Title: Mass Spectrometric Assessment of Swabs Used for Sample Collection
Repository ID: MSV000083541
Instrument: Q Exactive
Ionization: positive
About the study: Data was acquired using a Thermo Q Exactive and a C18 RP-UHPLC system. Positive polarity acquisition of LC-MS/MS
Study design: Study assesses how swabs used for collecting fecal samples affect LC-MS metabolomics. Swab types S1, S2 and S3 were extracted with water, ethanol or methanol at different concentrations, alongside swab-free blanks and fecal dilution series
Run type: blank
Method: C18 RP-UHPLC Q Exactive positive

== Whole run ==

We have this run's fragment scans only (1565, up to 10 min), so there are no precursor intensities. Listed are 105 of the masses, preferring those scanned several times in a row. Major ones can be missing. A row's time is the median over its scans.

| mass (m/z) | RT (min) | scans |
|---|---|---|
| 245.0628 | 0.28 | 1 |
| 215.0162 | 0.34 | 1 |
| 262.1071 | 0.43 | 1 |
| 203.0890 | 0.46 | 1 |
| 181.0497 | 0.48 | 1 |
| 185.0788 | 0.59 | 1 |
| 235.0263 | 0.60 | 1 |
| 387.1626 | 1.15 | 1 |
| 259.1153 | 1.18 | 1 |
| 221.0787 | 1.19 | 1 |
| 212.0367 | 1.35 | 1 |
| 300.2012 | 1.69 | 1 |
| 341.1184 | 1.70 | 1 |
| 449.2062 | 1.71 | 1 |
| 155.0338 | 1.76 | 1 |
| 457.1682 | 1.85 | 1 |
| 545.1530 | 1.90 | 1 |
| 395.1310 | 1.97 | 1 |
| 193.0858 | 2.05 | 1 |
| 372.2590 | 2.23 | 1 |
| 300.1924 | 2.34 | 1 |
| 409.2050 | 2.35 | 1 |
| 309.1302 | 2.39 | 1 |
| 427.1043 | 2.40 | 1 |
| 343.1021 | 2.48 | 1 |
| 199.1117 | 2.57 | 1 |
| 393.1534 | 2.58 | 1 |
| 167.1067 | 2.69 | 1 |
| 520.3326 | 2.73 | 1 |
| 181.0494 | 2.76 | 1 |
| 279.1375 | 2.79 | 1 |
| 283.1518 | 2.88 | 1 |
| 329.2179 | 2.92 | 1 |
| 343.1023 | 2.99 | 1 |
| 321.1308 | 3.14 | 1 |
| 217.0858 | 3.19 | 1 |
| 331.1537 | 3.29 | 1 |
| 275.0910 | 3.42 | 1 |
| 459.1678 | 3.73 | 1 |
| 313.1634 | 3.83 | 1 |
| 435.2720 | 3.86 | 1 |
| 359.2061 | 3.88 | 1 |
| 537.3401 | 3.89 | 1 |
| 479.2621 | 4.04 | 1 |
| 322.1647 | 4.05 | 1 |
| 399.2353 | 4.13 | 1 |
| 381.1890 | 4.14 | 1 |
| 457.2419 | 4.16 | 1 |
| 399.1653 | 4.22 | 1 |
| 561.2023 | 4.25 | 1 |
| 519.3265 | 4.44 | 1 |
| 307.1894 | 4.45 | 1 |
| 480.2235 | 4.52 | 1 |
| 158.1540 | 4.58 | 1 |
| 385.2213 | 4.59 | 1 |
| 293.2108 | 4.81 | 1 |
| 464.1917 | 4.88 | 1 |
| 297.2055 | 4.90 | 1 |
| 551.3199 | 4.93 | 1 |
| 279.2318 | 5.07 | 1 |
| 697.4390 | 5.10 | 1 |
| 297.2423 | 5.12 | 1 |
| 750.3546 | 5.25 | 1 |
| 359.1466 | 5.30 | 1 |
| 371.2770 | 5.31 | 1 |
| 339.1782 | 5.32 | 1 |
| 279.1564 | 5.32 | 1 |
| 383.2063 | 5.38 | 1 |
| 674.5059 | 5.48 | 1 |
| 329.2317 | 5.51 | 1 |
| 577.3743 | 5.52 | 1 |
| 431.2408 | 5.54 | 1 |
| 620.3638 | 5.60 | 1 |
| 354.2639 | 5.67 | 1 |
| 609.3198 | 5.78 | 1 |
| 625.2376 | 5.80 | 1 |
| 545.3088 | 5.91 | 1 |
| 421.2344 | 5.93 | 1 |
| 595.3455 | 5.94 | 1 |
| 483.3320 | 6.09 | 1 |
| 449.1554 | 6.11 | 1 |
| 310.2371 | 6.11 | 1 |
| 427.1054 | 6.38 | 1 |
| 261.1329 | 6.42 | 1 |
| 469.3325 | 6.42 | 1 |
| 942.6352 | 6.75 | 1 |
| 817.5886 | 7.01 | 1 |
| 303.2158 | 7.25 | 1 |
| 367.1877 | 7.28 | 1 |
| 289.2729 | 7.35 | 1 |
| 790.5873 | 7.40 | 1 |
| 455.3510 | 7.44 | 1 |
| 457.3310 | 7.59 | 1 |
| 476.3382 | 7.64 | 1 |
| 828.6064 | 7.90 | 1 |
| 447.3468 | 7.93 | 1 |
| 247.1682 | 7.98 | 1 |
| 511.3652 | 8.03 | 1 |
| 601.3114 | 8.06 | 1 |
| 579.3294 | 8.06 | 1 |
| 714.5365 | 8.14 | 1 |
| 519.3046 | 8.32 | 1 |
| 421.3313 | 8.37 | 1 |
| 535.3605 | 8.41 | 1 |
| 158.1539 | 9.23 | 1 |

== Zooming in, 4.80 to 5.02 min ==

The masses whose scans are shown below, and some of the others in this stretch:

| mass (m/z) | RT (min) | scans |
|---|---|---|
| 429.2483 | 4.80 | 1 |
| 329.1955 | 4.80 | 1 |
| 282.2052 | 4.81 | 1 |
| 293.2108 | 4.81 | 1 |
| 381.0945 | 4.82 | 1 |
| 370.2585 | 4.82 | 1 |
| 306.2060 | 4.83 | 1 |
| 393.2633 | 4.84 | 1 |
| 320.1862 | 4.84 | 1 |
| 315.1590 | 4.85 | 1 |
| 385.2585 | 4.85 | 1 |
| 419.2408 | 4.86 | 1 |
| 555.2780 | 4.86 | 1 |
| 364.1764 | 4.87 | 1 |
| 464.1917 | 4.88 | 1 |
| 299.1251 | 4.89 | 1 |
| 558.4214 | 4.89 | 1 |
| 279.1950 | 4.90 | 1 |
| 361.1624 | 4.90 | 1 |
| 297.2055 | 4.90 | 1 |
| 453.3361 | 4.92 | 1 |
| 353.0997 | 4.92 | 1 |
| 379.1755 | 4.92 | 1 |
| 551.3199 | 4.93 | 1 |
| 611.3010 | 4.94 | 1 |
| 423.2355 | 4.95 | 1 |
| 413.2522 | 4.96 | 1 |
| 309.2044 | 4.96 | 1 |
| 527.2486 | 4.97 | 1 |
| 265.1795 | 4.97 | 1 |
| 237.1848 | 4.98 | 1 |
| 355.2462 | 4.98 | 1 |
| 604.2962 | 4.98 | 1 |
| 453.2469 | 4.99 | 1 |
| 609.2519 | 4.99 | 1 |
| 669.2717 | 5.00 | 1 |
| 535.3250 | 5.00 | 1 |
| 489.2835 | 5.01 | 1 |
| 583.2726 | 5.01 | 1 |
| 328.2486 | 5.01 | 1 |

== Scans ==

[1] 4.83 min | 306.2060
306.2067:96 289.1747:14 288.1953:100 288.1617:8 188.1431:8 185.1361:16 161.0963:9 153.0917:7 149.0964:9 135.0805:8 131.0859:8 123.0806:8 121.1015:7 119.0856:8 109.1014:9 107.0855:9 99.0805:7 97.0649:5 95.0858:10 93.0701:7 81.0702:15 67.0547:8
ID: The ion is C18H28NO3+. (p = 0.99).
Peak assignments:
  67.0547 C5H7+
  81.0702 C6H9+
  93.0701 C7H9+
  95.0858 C7H11+
  97.0649 C6H9O+
  99.0805 C6H11O+
  107.0855 C8H11+
  109.1014 C8H13+
  119.0856 C9H11+
  121.1015 C9H13+
  123.0806 C8H11O+
  131.0859 C10H11+
  135.0805 C9H11O+
  149.0964 C10H13O+
  153.0917 C9H13O2+
  161.0963 C11H13O+
  188.1431 C13H18N+
  288.1953 C18H26NO2+ (loss of H2O)
  306.2067 precursor

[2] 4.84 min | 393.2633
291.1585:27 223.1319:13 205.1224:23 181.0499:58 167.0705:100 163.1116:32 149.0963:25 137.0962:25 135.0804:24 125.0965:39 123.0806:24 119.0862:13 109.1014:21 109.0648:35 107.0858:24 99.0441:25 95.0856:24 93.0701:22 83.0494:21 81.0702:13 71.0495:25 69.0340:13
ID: By mass alone: 163.1116 C11H15O+, 149.0963 C10H13O+, 137.0962 C9H13O+, 135.0804 C9H11O+, 125.0965 C8H13O+, 123.0806 C8H11O+, 119.0862 C9H11+, 109.1014 C8H13+, 109.0648 C7H9O+, 107.0858 C8H11+, 99.0441 C5H7O2+, 95.0856 C7H11+, 93.0701 C7H9+, 83.0494 C5H7O+, 81.0702 C6H9+, 71.0495 C4H7O+, 69.0340 C4H5O+. No confident formula. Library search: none.

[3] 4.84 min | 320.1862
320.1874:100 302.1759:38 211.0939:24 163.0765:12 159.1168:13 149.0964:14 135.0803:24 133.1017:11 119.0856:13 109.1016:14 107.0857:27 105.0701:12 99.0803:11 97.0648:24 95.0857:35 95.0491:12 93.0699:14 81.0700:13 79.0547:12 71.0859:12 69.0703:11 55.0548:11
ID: Ion formula probably C18H26NO4+. (p = 0.83).
Peak assignments:
  55.0548 C4H7+
  69.0703 C5H9+
  71.0859 C5H11+
  79.0547 C6H7+
  81.0700 C6H9+
  93.0699 C7H9+
  95.0491 C6H7O+
  95.0857 C7H11+
  97.0648 C6H9O+
  99.0803 C6H11O+
  105.0701 C8H9+
  107.0857 C8H11+
  109.1016 C8H13+
  119.0856 C9H11+
  133.1017 C10H13+
  135.0803 C9H11O+
  149.0964 C10H13O+
  159.1168 C12H15+
  163.0765 C10H11O2+
  302.1759 C18H24NO3+ (loss of H2O)
  320.1874 precursor

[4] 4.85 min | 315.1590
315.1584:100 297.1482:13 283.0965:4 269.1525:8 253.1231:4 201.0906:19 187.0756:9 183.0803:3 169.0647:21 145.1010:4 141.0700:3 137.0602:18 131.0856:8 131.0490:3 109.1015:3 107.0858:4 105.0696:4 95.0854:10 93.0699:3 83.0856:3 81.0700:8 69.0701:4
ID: The ion is C19H23O4+. (p = 0.97).
Peak assignments:
  69.0701 C5H9+
  81.0700 C6H9+
  83.0856 C6H11+
  93.0699 C7H9+
  95.0854 C7H11+
  105.0696 C8H9+
  107.0858 C8H11+
  109.1015 C8H13+
  131.0490 C9H7O+
  131.0856 C10H11+
  137.0602 C8H9O2+
  141.0700 C11H9+
  145.1010 C11H13+
  169.0647 C12H9O+
  183.0803 C13H11O+
  187.0756 C12H11O2+
  201.0906 C13H13O2+
  253.1231 C17H17O2+ (loss of C2H6O2)
  297.1482 C19H21O3+ (loss of H2O)
  315.1584 precursor

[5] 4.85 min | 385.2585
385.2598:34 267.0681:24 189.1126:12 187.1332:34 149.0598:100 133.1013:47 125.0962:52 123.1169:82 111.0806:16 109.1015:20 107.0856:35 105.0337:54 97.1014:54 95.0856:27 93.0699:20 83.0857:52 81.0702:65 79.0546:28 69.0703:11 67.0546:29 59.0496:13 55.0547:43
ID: Ion formula probably C21H37O6+. (p = 0.81).
Peak assignments:
  55.0547 C4H7+
  59.0496 C3H7O+
  67.0546 C5H7+
  69.0703 C5H9+
  79.0546 C6H7+
  81.0702 C6H9+
  83.0857 C6H11+
  93.0699 C7H9+
  95.0856 C7H11+
  97.1014 C7H13+
  105.0337 C7H5O+
  107.0856 C8H11+
  109.1015 C8H13+
  111.0806 C7H11O+
  123.1169 C9H15+
  125.0962 C8H13O+
  133.1013 C10H13+
  149.0598 C9H9O2+
  187.1332 C10H19O3+
  189.1126 C9H17O4+
  385.2598 precursor

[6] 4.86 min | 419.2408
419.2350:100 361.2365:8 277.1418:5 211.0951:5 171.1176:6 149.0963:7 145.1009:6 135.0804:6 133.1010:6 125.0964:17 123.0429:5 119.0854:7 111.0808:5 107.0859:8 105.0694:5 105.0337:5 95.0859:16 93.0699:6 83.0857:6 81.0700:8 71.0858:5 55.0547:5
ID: By mass alone: 171.1176 C13H15+, 149.0963 C10H13O+, 145.1009 C11H13+, 135.0804 C9H11O+, 133.1010 C10H13+, 125.0964 C8H13O+, 119.0854 C9H11+, 111.0808 C7H11O+, 107.0859 C8H11+, 105.0694 C8H9+, 95.0859 C7H11+, 93.0699 C7H9+, 83.0857 C6H11+, 81.0700 C6H9+, 71.0858 C5H11+, 55.0547 C4H7+. No confident formula. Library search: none.

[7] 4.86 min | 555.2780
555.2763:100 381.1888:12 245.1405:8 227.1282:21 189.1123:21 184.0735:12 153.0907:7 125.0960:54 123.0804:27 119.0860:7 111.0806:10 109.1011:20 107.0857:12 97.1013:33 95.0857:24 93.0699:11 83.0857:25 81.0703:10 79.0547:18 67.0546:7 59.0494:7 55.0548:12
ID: By mass alone: 125.0960 C8H13O+, 123.0804 C8H11O+, 119.0860 C9H11+, 111.0806 C7H11O+, 109.1011 C8H13+, 107.0857 C8H11+, 97.1013 C7H13+, 95.0857 C7H11+, 93.0699 C7H9+, 83.0857 C6H11+, 81.0703 C6H9+, 79.0547 C6H7+, 67.0546 C5H7+, 59.0494 C3H7O+, 55.0548 C4H7+. No confident formula. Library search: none.

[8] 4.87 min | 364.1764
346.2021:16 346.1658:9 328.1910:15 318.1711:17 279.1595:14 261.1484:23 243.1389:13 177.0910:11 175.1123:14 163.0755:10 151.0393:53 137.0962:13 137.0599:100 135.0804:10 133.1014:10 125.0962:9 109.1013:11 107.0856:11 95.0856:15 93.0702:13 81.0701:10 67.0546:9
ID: Ion formula probably C19H26NO6+. (p = 0.59).
Peak assignments:
  67.0546 C5H7+
  81.0701 C6H9+
  93.0702 C7H9+
  95.0856 C7H11+
  107.0856 C8H11+
  109.1013 C8H13+
  125.0962 C8H13O+
  133.1014 C10H13+
  135.0804 C9H11O+
  137.0599 C8H9O2+
  137.0962 C9H13O+
  151.0393 C8H7O3+
  163.0755 C10H11O2+
  175.1123 C12H15O+
  177.0910 C11H13O2+
  243.1389 C16H19O2+
  261.1484 C16H21O3+
  279.1595 C16H23O4+ (loss of C3H3NO2)
  318.1711 C18H24NO4+ (loss of CH2O2)
  346.1658 C19H24NO5+ (loss of H2O)

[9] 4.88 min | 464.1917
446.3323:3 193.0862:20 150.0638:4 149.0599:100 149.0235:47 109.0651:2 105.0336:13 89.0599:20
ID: C23H30NO9+; most likely C23H26O9 as [M+NH4]+. No structure assigned. (p = 0.99). Class: Benzene and substituted derivatives.
Peak assignments:
  89.0599 C4H9O2+
  105.0336 C7H5O+
  149.0235 C8H5O3+
  149.0599 C9H9O2+
  193.0862 C11H13O3+
Chance of each structure for C23H26O9 [M+NH4]+:
  O=C(OCCOCCOC(=O)c1ccccc1C(=O)OCCOCCO)c1ccccc1 (in silico): 0.23
  something else: 0.77

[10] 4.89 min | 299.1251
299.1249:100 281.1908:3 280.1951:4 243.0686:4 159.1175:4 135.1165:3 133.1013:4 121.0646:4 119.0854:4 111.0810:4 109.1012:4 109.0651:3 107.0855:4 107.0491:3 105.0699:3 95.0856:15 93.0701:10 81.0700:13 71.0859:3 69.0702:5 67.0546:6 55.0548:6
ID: By mass alone: 159.1175 C12H15+, 135.1165 C10H15+, 133.1013 C10H13+, 121.0646 C8H9O+, 119.0854 C9H11+, 111.0810 C7H11O+, 109.1012 C8H13+, 109.0651 C7H9O+, 107.0855 C8H11+, 107.0491 C7H7O+, 105.0699 C8H9+, 95.0856 C7H11+, 93.0701 C7H9+, 81.0700 C6H9+, 71.0859 C5H11+, 69.0702 C5H9+, 67.0546 C5H7+, 55.0548 C4H7+. No confident formula. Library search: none.

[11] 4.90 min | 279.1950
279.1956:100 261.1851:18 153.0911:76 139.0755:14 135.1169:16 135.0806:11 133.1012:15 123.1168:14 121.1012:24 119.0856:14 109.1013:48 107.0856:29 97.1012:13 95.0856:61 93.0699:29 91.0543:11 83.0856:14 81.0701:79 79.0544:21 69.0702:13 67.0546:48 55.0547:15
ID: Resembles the [M+H]+ spectrum of FA 18:4 (m/z 277.2162); the precursor differs by +O -CH2. Formula C17H26O3, [M+H]+. The link is tentative.
Peak assignments:
  55.0547 C4H7+
  67.0546 C5H7+
  69.0702 C5H9+
  79.0544 C6H7+
  81.0701 C6H9+
  83.0856 C6H11+
  91.0543 C7H7+
  93.0699 C7H9+
  95.0856 C7H11+
  97.1012 C7H13+
  107.0856 C8H11+
  109.1013 C8H13+
  119.0856 C9H11+
  121.1012 C9H13+
  123.1168 C9H15+
  133.1012 C10H13+
  135.0806 C9H11O+
  135.1169 C10H15+
  139.0755 C8H11O2+
  153.0911 C9H13O2+
  261.1851 C17H25O2+ (loss of H2O)
  279.1956 precursor

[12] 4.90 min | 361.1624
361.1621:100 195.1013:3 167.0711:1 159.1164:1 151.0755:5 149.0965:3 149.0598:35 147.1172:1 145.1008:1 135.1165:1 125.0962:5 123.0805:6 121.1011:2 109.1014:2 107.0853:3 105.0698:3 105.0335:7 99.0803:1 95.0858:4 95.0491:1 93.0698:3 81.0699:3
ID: C18H26NaO6+; most likely C18H26O6 as [M+Na]+. No structure assigned. This scan alone may not settle the call. (p = 0.75).
Peak assignments:
  81.0699 C6H9+
  93.0698 C7H9+
  95.0858 C7H11+
  105.0335 C7H5O+
  105.0698 C8H9+
  107.0853 C8H11+
  109.1014 C8H13+
  121.1011 C9H13+
  123.0805 C8H11O+
  125.0962 C8H13O+
  149.0598 C9H9O2+
  149.0965 C10H13O+
  151.0755 C9H11O2+
  195.1013 C11H15O3+
  361.1621 precursor

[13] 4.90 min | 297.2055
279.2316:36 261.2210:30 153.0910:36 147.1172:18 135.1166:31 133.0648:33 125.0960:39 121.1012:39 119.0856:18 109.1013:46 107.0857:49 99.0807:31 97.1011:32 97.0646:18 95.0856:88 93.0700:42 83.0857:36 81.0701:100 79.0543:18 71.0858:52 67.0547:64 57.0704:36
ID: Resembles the [M+H]+ spectrum of FA 18:3;O (m/z 295.2268); the precursor differs by +O -CH2. Formula C17H28O4, [M+H]+. The formula is firmer than the structure.
Peak assignments:
  57.0704 C4H9+
  67.0547 C5H7+
  71.0858 C5H11+
  79.0543 C6H7+
  81.0701 C6H9+
  83.0857 C6H11+
  93.0700 C7H9+
  95.0856 C7H11+
  97.0646 C6H9O+
  97.1011 C7H13+
  99.0807 C6H11O+
  107.0857 C8H11+
  109.1013 C8H13+
  119.0856 C9H11+
  121.1012 C9H13+
  125.0960 C8H13O+
  133.0648 C9H9O+
  135.1166 C10H15+
  147.1172 C11H15+
  153.0910 C9H13O2+

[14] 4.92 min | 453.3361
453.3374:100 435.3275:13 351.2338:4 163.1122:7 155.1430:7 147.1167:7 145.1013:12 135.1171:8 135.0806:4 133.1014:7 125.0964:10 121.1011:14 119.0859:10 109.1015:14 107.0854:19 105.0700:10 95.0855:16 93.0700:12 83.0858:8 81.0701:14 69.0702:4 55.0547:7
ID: Precursor ion composition C30H45O3+; no structure assigned.
Peak assignments:
  55.0547 C4H7+
  69.0702 C5H9+
  81.0701 C6H9+
  83.0858 C6H11+
  93.0700 C7H9+
  95.0855 C7H11+
  105.0700 C8H9+
  107.0854 C8H11+
  109.1015 C8H13+
  119.0859 C9H11+
  121.1011 C9H13+
  125.0964 C8H13O+
  133.1014 C10H13+
  135.0806 C9H11O+
  135.1171 C10H15+
  145.1013 C11H13+
  147.1167 C11H15+
  155.1430 C10H19O+
  163.1122 C11H15O+
  435.3275 C30H43O2+ (loss of H2O)
  453.3374 precursor

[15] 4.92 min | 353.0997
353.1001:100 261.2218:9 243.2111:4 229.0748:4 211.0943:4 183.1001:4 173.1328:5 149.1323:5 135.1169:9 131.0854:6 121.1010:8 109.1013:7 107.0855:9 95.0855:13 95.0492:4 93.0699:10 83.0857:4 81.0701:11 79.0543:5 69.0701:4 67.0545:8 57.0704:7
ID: By mass alone: 149.1323 C11H17+, 135.1169 C10H15+, 131.0854 C10H11+, 121.1010 C9H13+, 109.1013 C8H13+, 107.0855 C8H11+, 95.0855 C7H11+, 95.0492 C6H7O+, 93.0699 C7H9+, 83.0857 C6H11+, 81.0701 C6H9+, 79.0543 C6H7+, 69.0701 C5H9+, 67.0545 C5H7+, 57.0704 C4H9+. No confident formula. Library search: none.

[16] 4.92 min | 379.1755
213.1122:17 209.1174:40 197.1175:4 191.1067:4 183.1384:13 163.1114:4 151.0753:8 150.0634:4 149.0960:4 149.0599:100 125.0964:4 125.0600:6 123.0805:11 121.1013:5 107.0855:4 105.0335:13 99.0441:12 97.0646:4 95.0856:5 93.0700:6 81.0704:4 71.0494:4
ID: Formula candidates: C20H27O7+, score 0.81. Top candidate: [M+H]+ of C20H26O7. If C20H27O7+: fragment formulas: 213.1122 C11H17O4+, 209.1174 C12H17O3+, 183.1384 C11H19O2+, 151.0753 C9H11O2+, 149.0599 C9H9O2+, 125.0964 C8H13O+, 125.0600 C7H9O2+, 123.0805 C8H11O+, 121.1013 C9H13+, 105.0335 C7H5O+, 99.0441 C5H7O2+, 97.0646 C6H9O+, 95.0856 C7H11+, 93.0700 C7H9+, 81.0704 C6H9+. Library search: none.

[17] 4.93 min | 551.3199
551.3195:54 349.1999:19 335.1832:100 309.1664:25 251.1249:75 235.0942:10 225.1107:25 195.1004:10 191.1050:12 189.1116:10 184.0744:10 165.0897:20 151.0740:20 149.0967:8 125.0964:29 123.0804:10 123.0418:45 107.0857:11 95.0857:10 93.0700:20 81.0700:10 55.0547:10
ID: By mass alone: 149.0967 C10H13O+, 125.0964 C8H13O+, 123.0804 C8H11O+, 107.0857 C8H11+, 95.0857 C7H11+, 93.0700 C7H9+, 81.0700 C6H9+, 55.0547 C4H7+. No confident formula. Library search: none.

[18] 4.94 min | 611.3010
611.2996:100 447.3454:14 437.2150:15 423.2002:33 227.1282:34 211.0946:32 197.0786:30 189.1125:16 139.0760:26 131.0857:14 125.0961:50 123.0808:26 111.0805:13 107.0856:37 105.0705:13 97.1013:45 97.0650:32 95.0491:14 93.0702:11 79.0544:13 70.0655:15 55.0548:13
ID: By mass alone: 139.0760 C8H11O2+, 131.0857 C10H11+, 125.0961 C8H13O+, 123.0808 C8H11O+, 111.0805 C7H11O+, 107.0856 C8H11+, 105.0705 C8H9+, 97.1013 C7H13+, 97.0650 C6H9O+, 95.0491 C6H7O+, 93.0702 C7H9+, 79.0544 C6H7+, 70.0655 C4H8N+, 55.0548 C4H7+. No confident formula. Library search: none.

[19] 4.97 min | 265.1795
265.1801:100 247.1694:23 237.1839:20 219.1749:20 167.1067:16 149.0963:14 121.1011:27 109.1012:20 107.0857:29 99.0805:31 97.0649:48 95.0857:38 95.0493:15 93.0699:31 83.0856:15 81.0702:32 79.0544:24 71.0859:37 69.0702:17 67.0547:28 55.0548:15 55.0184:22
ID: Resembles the [M+H]+ spectrum of FA 18:3;O (m/z 295.2268); the precursor differs by -C2H6. That gives C16H24O3 ([M+H]+). The link is tentative.
Peak assignments:
  55.0548 C4H7+
  67.0547 C5H7+
  69.0702 C5H9+
  71.0859 C5H11+
  79.0544 C6H7+
  81.0702 C6H9+
  83.0856 C6H11+
  93.0699 C7H9+
  95.0493 C6H7O+
  95.0857 C7H11+
  97.0649 C6H9O+
  99.0805 C6H11O+
  107.0857 C8H11+
  109.1012 C8H13+
  121.1011 C9H13+
  149.0963 C10H13O+
  247.1694 C16H23O2+ (loss of H2O)
  265.1801 precursor

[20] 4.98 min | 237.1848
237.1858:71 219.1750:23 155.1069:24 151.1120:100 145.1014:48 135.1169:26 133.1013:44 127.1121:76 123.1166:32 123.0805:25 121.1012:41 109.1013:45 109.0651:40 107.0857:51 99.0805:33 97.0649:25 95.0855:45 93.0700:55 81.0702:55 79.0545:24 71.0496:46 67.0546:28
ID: The ion is C15H25O2+. (p = 1.00).
Peak assignments:
  67.0546 C5H7+
  71.0496 C4H7O+
  79.0545 C6H7+
  81.0702 C6H9+
  93.0700 C7H9+
  95.0855 C7H11+
  97.0649 C6H9O+
  99.0805 C6H11O+
  107.0857 C8H11+
  109.0651 C7H9O+
  109.1013 C8H13+
  121.1012 C9H13+
  123.0805 C8H11O+
  123.1166 C9H15+
  127.1121 C8H15O+
  133.1013 C10H13+
  135.1169 C10H15+
  151.1120 C10H15O+ (loss of C5H10O)
  155.1069 C9H15O2+ (loss of C6H10)
  219.1750 C15H23O+ (loss of H2O)
  237.1858 precursor

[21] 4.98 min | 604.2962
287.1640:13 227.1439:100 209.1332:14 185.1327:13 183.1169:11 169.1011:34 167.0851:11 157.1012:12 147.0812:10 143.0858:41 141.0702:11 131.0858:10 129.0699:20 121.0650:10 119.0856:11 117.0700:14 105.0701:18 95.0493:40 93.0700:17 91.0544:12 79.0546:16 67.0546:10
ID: C28H46NO13+; most likely C28H42O13 as [M+NH4]+. No structure assigned. (p = 0.99).
Peak assignments:
  67.0546 C5H7+
  79.0546 C6H7+
  91.0544 C7H7+
  93.0700 C7H9+
  95.0493 C6H7O+
  105.0701 C8H9+
  117.0700 C9H9+
  119.0856 C9H11+
  121.0650 C8H9O+
  129.0699 C10H9+
  131.0858 C10H11+
  141.0702 C11H9+
  143.0858 C11H11+
  147.0812 C10H11O+
  157.1012 C12H13+
  167.0851 C13H11+
  169.1011 C13H13+
  183.1169 C14H15+
  185.1327 C14H17+
  209.1332 C16H17+
  227.1439 C16H19O+
  287.1640 C18H23O3+

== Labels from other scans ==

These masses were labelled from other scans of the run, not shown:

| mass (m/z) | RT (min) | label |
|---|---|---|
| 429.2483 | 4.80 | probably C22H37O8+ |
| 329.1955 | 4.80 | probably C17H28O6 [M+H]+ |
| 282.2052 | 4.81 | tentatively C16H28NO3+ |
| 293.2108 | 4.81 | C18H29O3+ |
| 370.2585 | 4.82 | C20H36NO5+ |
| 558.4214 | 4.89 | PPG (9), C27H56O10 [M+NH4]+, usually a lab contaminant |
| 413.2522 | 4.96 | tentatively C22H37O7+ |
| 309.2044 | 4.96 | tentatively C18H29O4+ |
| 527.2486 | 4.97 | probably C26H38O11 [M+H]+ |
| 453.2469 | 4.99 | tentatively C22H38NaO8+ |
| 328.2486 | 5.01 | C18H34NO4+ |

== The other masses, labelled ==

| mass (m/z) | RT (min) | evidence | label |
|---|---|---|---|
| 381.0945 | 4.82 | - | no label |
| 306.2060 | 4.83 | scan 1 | C18H28NO3+ |
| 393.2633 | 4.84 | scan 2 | no label |
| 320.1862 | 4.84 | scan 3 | tentatively C18H26NO4+ |
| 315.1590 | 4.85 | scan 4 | C19H23O4+ |
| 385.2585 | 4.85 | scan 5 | tentatively C21H37O6+ |
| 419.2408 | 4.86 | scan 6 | no label |
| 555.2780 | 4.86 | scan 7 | no label |
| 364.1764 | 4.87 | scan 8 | tentatively C19H26NO6+ |
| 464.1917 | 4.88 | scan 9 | probably C23H26O9 [M+NH4]+ |
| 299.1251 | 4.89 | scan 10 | no label |
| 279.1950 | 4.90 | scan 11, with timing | probably [M+H-H2O]+ of the molecule that gives 297.2055 (C17H28O4) |
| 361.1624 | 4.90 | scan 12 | probably C18H26O6 [M+Na]+ |
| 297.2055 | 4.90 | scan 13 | probably C17H28O4 [M+H]+ |
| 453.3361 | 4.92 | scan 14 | C30H45O3+ |
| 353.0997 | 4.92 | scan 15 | no label |
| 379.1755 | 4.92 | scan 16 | no label |
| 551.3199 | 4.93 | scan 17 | no label |
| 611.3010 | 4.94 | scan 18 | no label |
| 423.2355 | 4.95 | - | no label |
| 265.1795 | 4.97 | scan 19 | probably C16H24O3 [M+H]+ |
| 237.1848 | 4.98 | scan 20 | C15H25O2+ |
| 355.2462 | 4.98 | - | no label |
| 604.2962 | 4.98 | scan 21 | probably C28H42O13 [M+NH4]+ |
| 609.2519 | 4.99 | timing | probably [M+Na]+ of the molecule that gives 604.2962 (C28H42O13) |
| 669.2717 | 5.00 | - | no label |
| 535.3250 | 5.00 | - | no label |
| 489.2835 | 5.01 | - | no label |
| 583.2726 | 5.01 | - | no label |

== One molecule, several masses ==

- At 4.90 min, 2 masses probably come from one molecule, C17H28O4: 297.2055 [M+H]+ and 279.1950 [M+H-H2O]+.
- At 4.98 min, 2 masses probably come from one molecule, C28H42O13: 604.2962 [M+NH4]+ and 609.2519 [M+Na]+.